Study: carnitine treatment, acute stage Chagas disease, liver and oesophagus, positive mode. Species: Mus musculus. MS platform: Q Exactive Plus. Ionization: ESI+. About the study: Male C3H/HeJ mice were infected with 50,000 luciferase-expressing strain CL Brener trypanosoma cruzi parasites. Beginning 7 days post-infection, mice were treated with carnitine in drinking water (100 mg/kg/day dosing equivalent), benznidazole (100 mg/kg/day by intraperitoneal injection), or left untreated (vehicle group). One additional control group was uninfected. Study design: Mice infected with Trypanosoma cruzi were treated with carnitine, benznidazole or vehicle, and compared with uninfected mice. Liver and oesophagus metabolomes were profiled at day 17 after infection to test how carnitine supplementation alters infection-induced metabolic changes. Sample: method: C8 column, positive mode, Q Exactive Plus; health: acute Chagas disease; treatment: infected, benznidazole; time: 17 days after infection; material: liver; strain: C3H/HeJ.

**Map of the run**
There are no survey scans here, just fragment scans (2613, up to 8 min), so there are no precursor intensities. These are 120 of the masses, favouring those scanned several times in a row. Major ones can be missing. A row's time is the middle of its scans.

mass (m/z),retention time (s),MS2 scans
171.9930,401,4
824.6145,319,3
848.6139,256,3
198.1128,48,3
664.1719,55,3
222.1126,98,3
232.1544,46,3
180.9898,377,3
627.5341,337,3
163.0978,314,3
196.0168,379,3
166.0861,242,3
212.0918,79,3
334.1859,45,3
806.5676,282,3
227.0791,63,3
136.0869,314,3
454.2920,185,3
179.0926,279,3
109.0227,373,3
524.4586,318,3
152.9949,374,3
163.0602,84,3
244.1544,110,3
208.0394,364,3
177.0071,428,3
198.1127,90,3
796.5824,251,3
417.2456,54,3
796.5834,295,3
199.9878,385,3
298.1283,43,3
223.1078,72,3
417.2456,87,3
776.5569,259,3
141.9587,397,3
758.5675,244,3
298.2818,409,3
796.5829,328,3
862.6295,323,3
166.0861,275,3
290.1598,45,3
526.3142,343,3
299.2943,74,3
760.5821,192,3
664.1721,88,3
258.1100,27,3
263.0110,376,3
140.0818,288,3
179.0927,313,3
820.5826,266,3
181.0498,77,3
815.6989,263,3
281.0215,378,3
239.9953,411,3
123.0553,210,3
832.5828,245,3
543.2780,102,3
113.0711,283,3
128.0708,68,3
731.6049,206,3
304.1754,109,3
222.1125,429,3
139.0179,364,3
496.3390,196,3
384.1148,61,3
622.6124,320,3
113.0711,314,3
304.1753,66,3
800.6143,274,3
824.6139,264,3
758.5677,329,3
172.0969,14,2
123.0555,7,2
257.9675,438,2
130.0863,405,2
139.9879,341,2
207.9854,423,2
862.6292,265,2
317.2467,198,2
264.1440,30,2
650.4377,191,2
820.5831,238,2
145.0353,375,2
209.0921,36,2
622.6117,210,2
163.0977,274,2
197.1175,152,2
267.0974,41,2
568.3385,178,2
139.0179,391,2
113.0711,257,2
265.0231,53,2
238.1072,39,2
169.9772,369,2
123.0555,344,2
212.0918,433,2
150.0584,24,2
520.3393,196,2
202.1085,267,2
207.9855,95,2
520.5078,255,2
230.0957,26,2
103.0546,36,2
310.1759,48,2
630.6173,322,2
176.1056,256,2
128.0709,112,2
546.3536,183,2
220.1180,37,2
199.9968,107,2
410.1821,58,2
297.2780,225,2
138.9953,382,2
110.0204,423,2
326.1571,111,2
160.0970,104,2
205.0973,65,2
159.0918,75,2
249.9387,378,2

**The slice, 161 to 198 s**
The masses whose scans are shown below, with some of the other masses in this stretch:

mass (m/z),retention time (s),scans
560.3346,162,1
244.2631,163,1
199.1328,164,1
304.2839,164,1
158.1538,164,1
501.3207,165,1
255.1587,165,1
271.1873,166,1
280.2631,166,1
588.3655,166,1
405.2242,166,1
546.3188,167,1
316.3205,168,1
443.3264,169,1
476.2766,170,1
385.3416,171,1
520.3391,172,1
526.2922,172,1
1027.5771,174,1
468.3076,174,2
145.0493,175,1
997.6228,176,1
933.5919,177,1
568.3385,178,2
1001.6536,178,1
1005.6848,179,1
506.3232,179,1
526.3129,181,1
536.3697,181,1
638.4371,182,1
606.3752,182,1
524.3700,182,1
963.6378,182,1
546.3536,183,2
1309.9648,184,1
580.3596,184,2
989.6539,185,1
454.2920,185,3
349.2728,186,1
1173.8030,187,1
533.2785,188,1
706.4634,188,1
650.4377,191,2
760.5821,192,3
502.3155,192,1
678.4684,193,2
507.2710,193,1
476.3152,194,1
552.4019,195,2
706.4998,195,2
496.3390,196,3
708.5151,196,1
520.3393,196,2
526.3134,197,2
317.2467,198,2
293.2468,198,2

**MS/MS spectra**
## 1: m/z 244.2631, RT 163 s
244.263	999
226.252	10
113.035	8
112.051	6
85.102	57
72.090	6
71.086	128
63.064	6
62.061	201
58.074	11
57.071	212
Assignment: C15H34NO+; most likely C15H33NO as [M+H]+. No structure assigned.
Assigned peaks: m/z 57.071 C4H9+ | m/z 62.061 C2H8NO+ | m/z 71.086 C5H11+ | m/z 85.102 C6H13+ | m/z 244.263 C15H34NO+ (precursor)
Possible structures for C15H33NO [M+H]+ (probability): 2-(tridecan-2-ylamino)ethanol, CCCCCCCCCCCC(C)NCCO, p=16% | none of these, p=84%

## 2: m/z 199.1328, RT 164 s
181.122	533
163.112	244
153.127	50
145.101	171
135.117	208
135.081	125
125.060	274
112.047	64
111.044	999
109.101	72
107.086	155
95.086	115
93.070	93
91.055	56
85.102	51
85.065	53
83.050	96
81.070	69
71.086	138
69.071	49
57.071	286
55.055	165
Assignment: Composition C11H19O3+; not identified further.
Assigned peaks: m/z 55.055 C4H7+ | m/z 57.071 C4H9+ | m/z 69.071 C5H9+ | m/z 71.086 C5H11+ | m/z 81.070 C6H9+ | m/z 83.050 C5H7O+ | m/z 85.065 C5H9O+ | m/z 85.102 C6H13+ | m/z 91.055 C7H7+ | m/z 93.070 C7H9+ | m/z 95.086 C7H11+ | m/z 107.086 C8H11+ loss of C3H8O3 | m/z 109.101 C8H13+ loss of C3H6O3 | m/z 111.044 C6H7O2+ loss of C5H12O | m/z 125.060 C7H9O2+ loss of C4H10O | m/z 135.081 C9H11O+ | m/z 135.117 C10H15+ loss of CH2O2 + H2O | m/z 145.101 C11H13+ loss of 3 H2O | m/z 153.127 C10H17O+ loss of CH2O2 | m/z 163.112 C11H15O+ loss of 2 H2O | m/z 181.122 C11H17O2+ loss of H2O

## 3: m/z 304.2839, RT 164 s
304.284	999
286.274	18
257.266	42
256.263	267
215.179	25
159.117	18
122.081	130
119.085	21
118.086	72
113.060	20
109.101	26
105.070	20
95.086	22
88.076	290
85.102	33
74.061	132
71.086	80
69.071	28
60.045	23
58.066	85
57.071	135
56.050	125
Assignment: Composition C17H38NO3+; not identified further.
Assigned peaks: m/z 56.050 C3H6N+ | m/z 57.071 C4H9+ | m/z 58.066 C3H8N+ | m/z 60.045 C2H6NO+ | m/z 69.071 C5H9+ | m/z 71.086 C5H11+ | m/z 74.061 C3H8NO+ | m/z 85.102 C6H13+ | m/z 88.076 C4H10NO+ | m/z 95.086 C7H11+ | m/z 105.070 C8H9+ | m/z 109.101 C8H13+ | m/z 113.060 C6H9O2+ | m/z 118.086 C5H12NO2+ | m/z 119.085 C9H11+ | m/z 122.081 C4H12NO3+ | m/z 256.263 C16H34NO+ loss of CH4O2 | m/z 286.274 C17H36NO2+ loss of H2O | m/z 304.284 C17H38NO3+ (precursor)

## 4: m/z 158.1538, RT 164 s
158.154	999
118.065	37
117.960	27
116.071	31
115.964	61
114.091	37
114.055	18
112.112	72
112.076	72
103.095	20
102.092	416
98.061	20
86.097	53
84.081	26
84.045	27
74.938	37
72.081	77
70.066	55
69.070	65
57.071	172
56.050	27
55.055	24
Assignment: C9H20NO+; most likely C9H19NO as [M+H]+. No structure assigned.
Assigned peaks: m/z 55.055 C4H7+ | m/z 56.050 C3H6N+ | m/z 57.071 C4H9+ | m/z 69.070 C5H9+ loss of C4H11NO | m/z 70.066 C4H8N+ loss of C5H12O | m/z 72.081 C4H10N+ loss of C5H10O | m/z 84.081 C5H10N+ loss of C4H10O | m/z 86.097 C5H12N+ loss of C4H8O | m/z 102.092 C5H12NO+ loss of C4H8 | m/z 112.112 C7H14N+ loss of C2H6O | m/z 114.091 C6H12NO+ loss of C3H8 | m/z 158.154 C9H20NO+ (precursor)
Possible structures for C9H19NO [M+H]+ (probability): N,N-dibutylformamide, CCCCN(C=O)CCCC, p=12% | N-(2-methylpropyl)pentanamide, CCCCC(=O)NCC(C)C, p=4% | none of these, p=84%

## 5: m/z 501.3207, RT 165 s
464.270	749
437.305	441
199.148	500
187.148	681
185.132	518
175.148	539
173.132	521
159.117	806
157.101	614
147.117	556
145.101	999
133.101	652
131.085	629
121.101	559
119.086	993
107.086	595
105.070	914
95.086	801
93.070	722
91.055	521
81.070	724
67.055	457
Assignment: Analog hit: 9-acetyl-17-hydroxy-10,14-dimethyl-20-oxahexacyclo[11.9.0.0<2,10>.0<4,9>.0<14, 19>.0<19,21>]docosane | CC(=O)C12CCCCC1CC1C3CC4OC45CC(O)CCC5(C)C3CCC12C | [M+H-H2O]+ | delta +132.0423 | +C5H8O4. That gives C30H45O6+. Treat the relationship as a lead only.
Assigned peaks: m/z 67.055 C5H7+ | m/z 81.070 C6H9+ | m/z 91.055 C7H7+ | m/z 93.070 C7H9+ | m/z 95.086 C7H11+ | m/z 105.070 C8H9+ | m/z 107.086 C8H11+ | m/z 119.086 C9H11+ | m/z 121.101 C9H13+ | m/z 131.085 C10H11+ | m/z 133.101 C10H13+ | m/z 145.101 C11H13+ | m/z 147.117 C11H15+ | m/z 157.101 C12H13+ | m/z 159.117 C12H15+ | m/z 173.132 C13H17+ | m/z 175.148 C13H19+ | m/z 185.132 C14H17+ | m/z 187.148 C14H19+ | m/z 199.148 C15H19+

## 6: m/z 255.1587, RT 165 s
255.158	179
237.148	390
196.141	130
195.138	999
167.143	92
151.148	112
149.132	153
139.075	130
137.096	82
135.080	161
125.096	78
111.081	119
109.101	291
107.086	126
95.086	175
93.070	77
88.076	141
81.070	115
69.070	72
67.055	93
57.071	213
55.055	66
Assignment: Composition C14H23O4+; not identified further.
Assigned peaks: m/z 55.055 C4H7+ | m/z 57.071 C4H9+ | m/z 67.055 C5H7+ | m/z 69.070 C5H9+ | m/z 81.070 C6H9+ | m/z 93.070 C7H9+ | m/z 95.086 C7H11+ | m/z 107.086 C8H11+ | m/z 109.101 C8H13+ | m/z 111.081 C7H11O+ | m/z 125.096 C8H13O+ | m/z 135.080 C9H11O+ | m/z 137.096 C9H13O+ | m/z 139.075 C8H11O2+ | m/z 149.132 C11H17+ | m/z 151.148 C11H19+ | m/z 167.143 C11H19O+ loss of C3H4O3 | m/z 195.138 C12H19O2+ loss of C2H4O2 | m/z 237.148 C14H21O3+ loss of H2O | m/z 255.158 C14H23O4+ (precursor)

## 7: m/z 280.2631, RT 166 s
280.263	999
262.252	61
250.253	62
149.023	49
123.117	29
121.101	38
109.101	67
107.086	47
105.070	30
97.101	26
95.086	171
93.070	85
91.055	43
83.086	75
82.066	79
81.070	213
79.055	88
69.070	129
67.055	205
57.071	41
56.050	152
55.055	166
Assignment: Composition C18H34NO+; not identified further.
Assigned peaks: m/z 55.055 C4H7+ | m/z 56.050 C3H6N+ | m/z 57.071 C4H9+ | m/z 67.055 C5H7+ | m/z 69.070 C5H9+ | m/z 79.055 C6H7+ | m/z 81.070 C6H9+ | m/z 82.066 C5H8N+ | m/z 83.086 C6H11+ | m/z 91.055 C7H7+ | m/z 93.070 C7H9+ | m/z 95.086 C7H11+ | m/z 97.101 C7H13+ | m/z 105.070 C8H9+ | m/z 107.086 C8H11+ | m/z 109.101 C8H13+ | m/z 121.101 C9H13+ | m/z 123.117 C9H15+ | m/z 250.253 C17H32N+ loss of CH2O | m/z 262.252 C18H32N+ loss of H2O | m/z 280.263 C18H34NO+ (precursor)

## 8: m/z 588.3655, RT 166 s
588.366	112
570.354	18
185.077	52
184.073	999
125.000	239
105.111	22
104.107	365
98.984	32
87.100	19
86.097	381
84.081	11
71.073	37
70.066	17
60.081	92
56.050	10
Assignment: Lipid PC 22:3 (C30H54NO8P, [M+H]+); chains and positions are not fixed.
Assigned peaks: m/z 60.081 C3H10N+ | m/z 86.097 C5H12N+ | m/z 104.107 C5H14NO+ | m/z 125.000 C2H6O4P+ | m/z 184.073 C5H15NO4P+ | m/z 588.366 C30H55NO8P+ (precursor)

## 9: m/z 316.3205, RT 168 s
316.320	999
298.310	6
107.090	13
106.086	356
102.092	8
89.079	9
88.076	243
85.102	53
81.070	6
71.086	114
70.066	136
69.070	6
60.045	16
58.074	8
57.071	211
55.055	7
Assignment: Composition C19H42NO2+; not identified further.
Assigned peaks: m/z 57.071 C4H9+ | m/z 71.086 C5H11+ | m/z 85.102 C6H13+ | m/z 316.320 C19H42NO2+ (precursor)

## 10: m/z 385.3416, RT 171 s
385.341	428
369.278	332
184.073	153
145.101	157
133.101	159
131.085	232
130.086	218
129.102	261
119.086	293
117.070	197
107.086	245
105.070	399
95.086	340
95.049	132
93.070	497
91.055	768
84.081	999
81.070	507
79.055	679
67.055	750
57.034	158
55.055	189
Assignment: C22H45N2O3+; most likely C22H44N2O3 as [M+H]+. No structure assigned. Class: Carboxylic acids and derivatives.
Assigned peaks: m/z 55.055 C4H7+ | m/z 57.034 C3H5O+ | m/z 67.055 C5H7+ | m/z 79.055 C6H7+ | m/z 81.070 C6H9+ | m/z 84.081 C5H10N+ | m/z 91.055 C7H7+ | m/z 93.070 C7H9+ | m/z 95.049 C6H7O+ | m/z 95.086 C7H11+ | m/z 105.070 C8H9+ | m/z 107.086 C8H11+ | m/z 117.070 C9H9+ | m/z 119.086 C9H11+ | m/z 129.102 C6H13N2O+ | m/z 130.086 C6H12NO2+ | m/z 131.085 C10H11+ | m/z 133.101 C10H13+ | m/z 145.101 C11H13+ | m/z 385.341 C22H45N2O3+ (precursor)
Possible structures for C22H44N2O3 [M+H]+ (probability): 2-amino-6-(hexadecanoylamino)hexanoic acid, CCCCCCCCCCCCCCCC(=O)NCCCCC(N)C(=O)O, p=14% | none of these, p=86%

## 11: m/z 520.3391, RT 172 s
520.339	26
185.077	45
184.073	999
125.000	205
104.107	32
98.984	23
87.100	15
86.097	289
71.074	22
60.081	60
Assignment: Lipid: LPC 18:2 (C26H50NO7P, [M+H]+). Double-bond position and branching are not determined.
Assigned peaks: m/z 60.081 C3H10N+ | m/z 86.097 C5H12N+ | m/z 125.000 C2H6O4P+ | m/z 184.073 C5H15NO4P+ | m/z 520.339 C26H51NO7P+ (precursor)

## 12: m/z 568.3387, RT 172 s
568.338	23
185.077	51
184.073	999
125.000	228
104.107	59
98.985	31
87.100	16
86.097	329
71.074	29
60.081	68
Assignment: LPC 22:6, C30H50NO7P, [M+H]+; lysophosphatidylcholine by its class-specific fragments.
Assigned peaks: m/z 60.081 C3H10N+ | m/z 86.097 C5H12N+ | m/z 104.107 C5H14NO+ | m/z 125.000 C2H6O4P+ | m/z 184.073 C5H15NO4P+ | m/z 568.338 C30H51NO7P+ (precursor)

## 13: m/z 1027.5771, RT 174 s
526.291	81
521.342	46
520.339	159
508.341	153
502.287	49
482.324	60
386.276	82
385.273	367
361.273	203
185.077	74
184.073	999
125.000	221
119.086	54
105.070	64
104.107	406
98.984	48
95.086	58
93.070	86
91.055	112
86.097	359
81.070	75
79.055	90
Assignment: Small ions: 119.086 C9H11+, 105.070 C8H9+, 104.107 C5H14NO+, 95.086 C7H11+, 93.070 C7H9+, 91.055 C7H7+, 86.097 C5H12N+, 81.070 C6H9+, 79.055 C6H7+. Often a marker: 104.107 (choline); isomers are possible. No formula scored well. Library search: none.

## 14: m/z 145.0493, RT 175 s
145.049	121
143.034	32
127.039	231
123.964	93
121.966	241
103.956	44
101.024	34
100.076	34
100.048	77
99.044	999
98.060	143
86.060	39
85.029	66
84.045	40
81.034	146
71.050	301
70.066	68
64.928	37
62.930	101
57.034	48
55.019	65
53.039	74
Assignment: Composition C6H9O4+; not identified further.
Assigned peaks: m/z 53.039 C4H5+ loss of C2H4O4 | m/z 55.019 C3H3O+ loss of C3H6O3 | m/z 57.034 C3H5O+ loss of C3H4O3 | m/z 71.050 C4H7O+ loss of C2H2O3 | m/z 81.034 C5H5O+ loss of CH2O2 + H2O | m/z 85.029 C4H5O2+ loss of C2H4O2 | m/z 99.044 C5H7O2+ loss of CH2O2 | m/z 127.039 C6H7O3+ loss of H2O | m/z 145.049 C6H9O4+ (precursor)

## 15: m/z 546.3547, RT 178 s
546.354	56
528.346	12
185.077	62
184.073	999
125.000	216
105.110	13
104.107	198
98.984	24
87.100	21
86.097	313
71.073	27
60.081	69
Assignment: LPC 20:3, C28H52NO7P, [M+H]+; lysophosphatidylcholine by its class-specific fragments. The chain is known only by its carbons and double bonds.
Assigned peaks: m/z 60.081 C3H10N+ | m/z 86.097 C5H12N+ | m/z 104.107 C5H14NO+ | m/z 125.000 C2H6O4P+ | m/z 184.073 C5H15NO4P+ | m/z 546.354 C28H53NO7P+ (precursor)

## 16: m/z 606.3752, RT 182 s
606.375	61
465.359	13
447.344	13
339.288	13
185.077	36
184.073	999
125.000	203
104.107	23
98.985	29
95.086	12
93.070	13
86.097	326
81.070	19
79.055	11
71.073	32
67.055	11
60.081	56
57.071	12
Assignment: Tentatively the lipid PC 22:2;O (C30H56NO9P, [M+H]+).
Assigned peaks: m/z 60.081 C3H10N+ | m/z 86.097 C5H12N+ | m/z 125.000 C2H6O4P+ | m/z 184.073 C5H15NO4P+ | m/z 606.375 C30H57NO9P+ (precursor)

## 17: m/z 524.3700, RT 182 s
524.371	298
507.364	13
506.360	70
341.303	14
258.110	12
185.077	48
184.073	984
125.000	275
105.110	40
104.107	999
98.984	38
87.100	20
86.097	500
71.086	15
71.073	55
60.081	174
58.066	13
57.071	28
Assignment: Level 3: LPC 18:0 | C26H54NO7P | [M+H]+. The spectrum gives chain length, not branching or attachment site.
Assigned peaks: m/z 60.081 C3H10N+ | m/z 86.097 C5H12N+ | m/z 104.107 C5H14NO+ | m/z 125.000 C2H6O4P+ | m/z 184.073 C5H15NO4P+ | m/z 506.360 C26H53NO6P+ loss of H2O | m/z 524.371 C26H55NO7P+ (precursor)

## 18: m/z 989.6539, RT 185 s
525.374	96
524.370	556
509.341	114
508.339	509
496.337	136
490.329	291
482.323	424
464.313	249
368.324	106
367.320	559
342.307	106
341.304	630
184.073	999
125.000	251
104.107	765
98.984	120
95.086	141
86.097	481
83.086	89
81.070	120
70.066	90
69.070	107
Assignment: Small ions: 104.107 C5H14NO+, 95.086 C7H11+, 86.097 C5H12N+, 83.086 C6H11+, 81.070 C6H9+, 70.066 C4H8N+, 69.070 C5H9+. Often a marker: 104.107 (choline); isomers are possible. No formula scored well. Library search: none.

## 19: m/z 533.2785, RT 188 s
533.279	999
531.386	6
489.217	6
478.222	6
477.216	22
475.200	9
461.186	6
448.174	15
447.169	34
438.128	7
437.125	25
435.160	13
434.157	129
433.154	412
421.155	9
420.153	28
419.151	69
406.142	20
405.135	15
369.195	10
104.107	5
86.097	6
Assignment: C35H37N2O3+; most likely C35H36N2O3 as [M+H]+. No structure assigned.
Assigned peaks: m/z 419.151 C28H21NO3+• | m/z 433.154 C28H21N2O3+ | m/z 447.169 C29H23N2O3+ loss of C6H14 | m/z 477.216 C31H29N2O3+ loss of C4H8 | m/z 533.279 C35H37N2O3+ (precursor)

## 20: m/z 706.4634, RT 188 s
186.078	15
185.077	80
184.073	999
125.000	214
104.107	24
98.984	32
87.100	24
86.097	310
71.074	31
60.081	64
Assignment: Composition C36H69NO10P+; not identified further. Class: Glycerophospholipids.
Assigned peaks: m/z 60.081 C3H10N+ | m/z 86.097 C5H12N+ | m/z 125.000 C2H6O4P+ | m/z 184.073 C5H15NO4P+

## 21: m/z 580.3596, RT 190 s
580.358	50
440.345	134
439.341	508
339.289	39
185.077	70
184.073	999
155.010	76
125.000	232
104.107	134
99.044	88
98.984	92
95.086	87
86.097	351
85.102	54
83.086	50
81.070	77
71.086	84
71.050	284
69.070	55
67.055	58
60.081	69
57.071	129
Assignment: Best ion formula, uncertain: C28H55NO9P+. Class: Glycerophospholipids.
Assigned peaks: m/z 57.071 C4H9+ | m/z 60.081 C3H10N+ | m/z 67.055 C5H7+ | m/z 69.070 C5H9+ | m/z 71.050 C4H7O+ | m/z 71.086 C5H11+ | m/z 81.070 C6H9+ | m/z 83.086 C6H11+ | m/z 85.102 C6H13+ | m/z 86.097 C5H12N+ | m/z 95.086 C7H11+ | m/z 98.984 H4O4P+ | m/z 99.044 C5H7O2+ | m/z 104.107 C5H14NO+ | m/z 125.000 C2H6O4P+ | m/z 155.010 C3H8O5P+ | m/z 184.073 C5H15NO4P+ | m/z 439.341 C26H47O5+ | m/z 580.358 C28H55NO9P+ (precursor)

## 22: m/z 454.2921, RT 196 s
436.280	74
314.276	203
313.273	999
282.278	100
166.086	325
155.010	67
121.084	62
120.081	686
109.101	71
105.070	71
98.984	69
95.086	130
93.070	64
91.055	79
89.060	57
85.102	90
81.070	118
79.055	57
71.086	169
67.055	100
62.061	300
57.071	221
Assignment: Probably LPE 16:0, C21H44NO7P, as [M+H]+.
Assigned peaks: m/z 57.071 C4H9+ | m/z 62.061 C2H8NO+ | m/z 67.055 C5H7+ | m/z 71.086 C5H11+ | m/z 79.055 C6H7+ | m/z 81.070 C6H9+ | m/z 85.102 C6H13+ | m/z 89.060 C4H9O2+ | m/z 91.055 C7H7+ | m/z 93.070 C7H9+ | m/z 95.086 C7H11+ | m/z 98.984 H4O4P+ | m/z 105.070 C8H9+ | m/z 109.101 C8H13+ | m/z 120.081 C8H10N+ | m/z 155.010 C3H8O5P+ | m/z 166.086 C9H12NO2+ | m/z 282.278 C18H36NO+ | m/z 313.273 C19H37O3+

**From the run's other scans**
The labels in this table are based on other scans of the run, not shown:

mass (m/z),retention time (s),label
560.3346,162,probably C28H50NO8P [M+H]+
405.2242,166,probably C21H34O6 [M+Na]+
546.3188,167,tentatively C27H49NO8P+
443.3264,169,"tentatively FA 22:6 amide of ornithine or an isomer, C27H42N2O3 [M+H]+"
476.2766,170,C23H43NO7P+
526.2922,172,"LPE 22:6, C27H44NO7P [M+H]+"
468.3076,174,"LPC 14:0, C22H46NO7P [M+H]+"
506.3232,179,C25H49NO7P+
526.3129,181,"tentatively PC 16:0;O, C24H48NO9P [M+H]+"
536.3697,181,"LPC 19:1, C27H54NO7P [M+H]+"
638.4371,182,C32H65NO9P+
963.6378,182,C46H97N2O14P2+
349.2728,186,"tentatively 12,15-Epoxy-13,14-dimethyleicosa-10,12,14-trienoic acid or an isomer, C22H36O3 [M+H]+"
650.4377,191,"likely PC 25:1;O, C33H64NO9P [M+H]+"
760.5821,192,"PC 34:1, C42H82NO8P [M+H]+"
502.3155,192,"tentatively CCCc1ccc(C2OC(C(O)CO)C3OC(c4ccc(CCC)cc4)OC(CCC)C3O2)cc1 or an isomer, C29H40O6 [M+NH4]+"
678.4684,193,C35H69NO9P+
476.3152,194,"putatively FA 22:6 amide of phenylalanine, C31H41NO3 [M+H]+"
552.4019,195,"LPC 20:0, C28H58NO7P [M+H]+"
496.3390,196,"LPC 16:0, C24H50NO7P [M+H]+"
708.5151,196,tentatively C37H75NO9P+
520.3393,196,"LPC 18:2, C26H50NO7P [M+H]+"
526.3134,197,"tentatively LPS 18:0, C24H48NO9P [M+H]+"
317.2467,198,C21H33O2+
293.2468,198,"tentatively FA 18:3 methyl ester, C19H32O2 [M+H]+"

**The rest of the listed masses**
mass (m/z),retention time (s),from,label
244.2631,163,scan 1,probably C15H33NO [M+H]+
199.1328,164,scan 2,C11H19O3+
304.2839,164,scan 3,C17H38NO3+
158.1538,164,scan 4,probably C9H19NO [M+H]+
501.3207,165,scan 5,C30H45O6+
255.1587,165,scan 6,C14H23O4+
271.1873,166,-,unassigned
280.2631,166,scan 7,C18H34NO+
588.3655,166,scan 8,"PC 22:3, C30H54NO8P [M+H]+"
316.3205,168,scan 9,C19H42NO2+
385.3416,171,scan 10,probably C22H44N2O3 [M+H]+
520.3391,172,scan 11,"LPC 18:2, C26H50NO7P [M+H]+"
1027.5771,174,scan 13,unassigned
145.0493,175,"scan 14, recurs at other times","C6H9O4+ (perhaps background, or a peak's tail)"
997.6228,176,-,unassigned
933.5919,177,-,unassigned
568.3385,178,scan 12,"LPC 22:6, C30H50NO7P [M+H]+"
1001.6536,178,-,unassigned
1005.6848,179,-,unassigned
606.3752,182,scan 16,"tentatively PC 22:2;O, C30H56NO9P [M+H]+"
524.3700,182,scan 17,"LPC 18:0, C26H54NO7P [M+H]+"
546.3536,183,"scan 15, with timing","LPC 20:3, C28H52NO7P [M+H]+, though it may just be [M+Na]+ of the molecule that gives 524.3700 (LPC 18:0)"
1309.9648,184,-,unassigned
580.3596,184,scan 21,tentatively C28H55NO9P+
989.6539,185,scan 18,unassigned
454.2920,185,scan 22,"likely LPE 16:0, C21H44NO7P [M+H]+"
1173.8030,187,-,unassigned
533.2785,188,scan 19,probably C35H36N2O3 [M+H]+
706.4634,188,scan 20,C36H69NO10P+
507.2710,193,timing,probably [M+Na]+ of the molecule that gives 502.3155 (C29H40O6)
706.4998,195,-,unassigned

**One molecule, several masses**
- At 192 s, 2 masses probably come from one molecule, tentatively CCCc1ccc(C2OC(C(O)CO)C3OC(c4ccc(CCC)cc4)OC(CCC)C3O2)cc1 or an isomer (C29H40O6): 502.3155 [M+NH4]+ and 507.2710 [M+Na]+.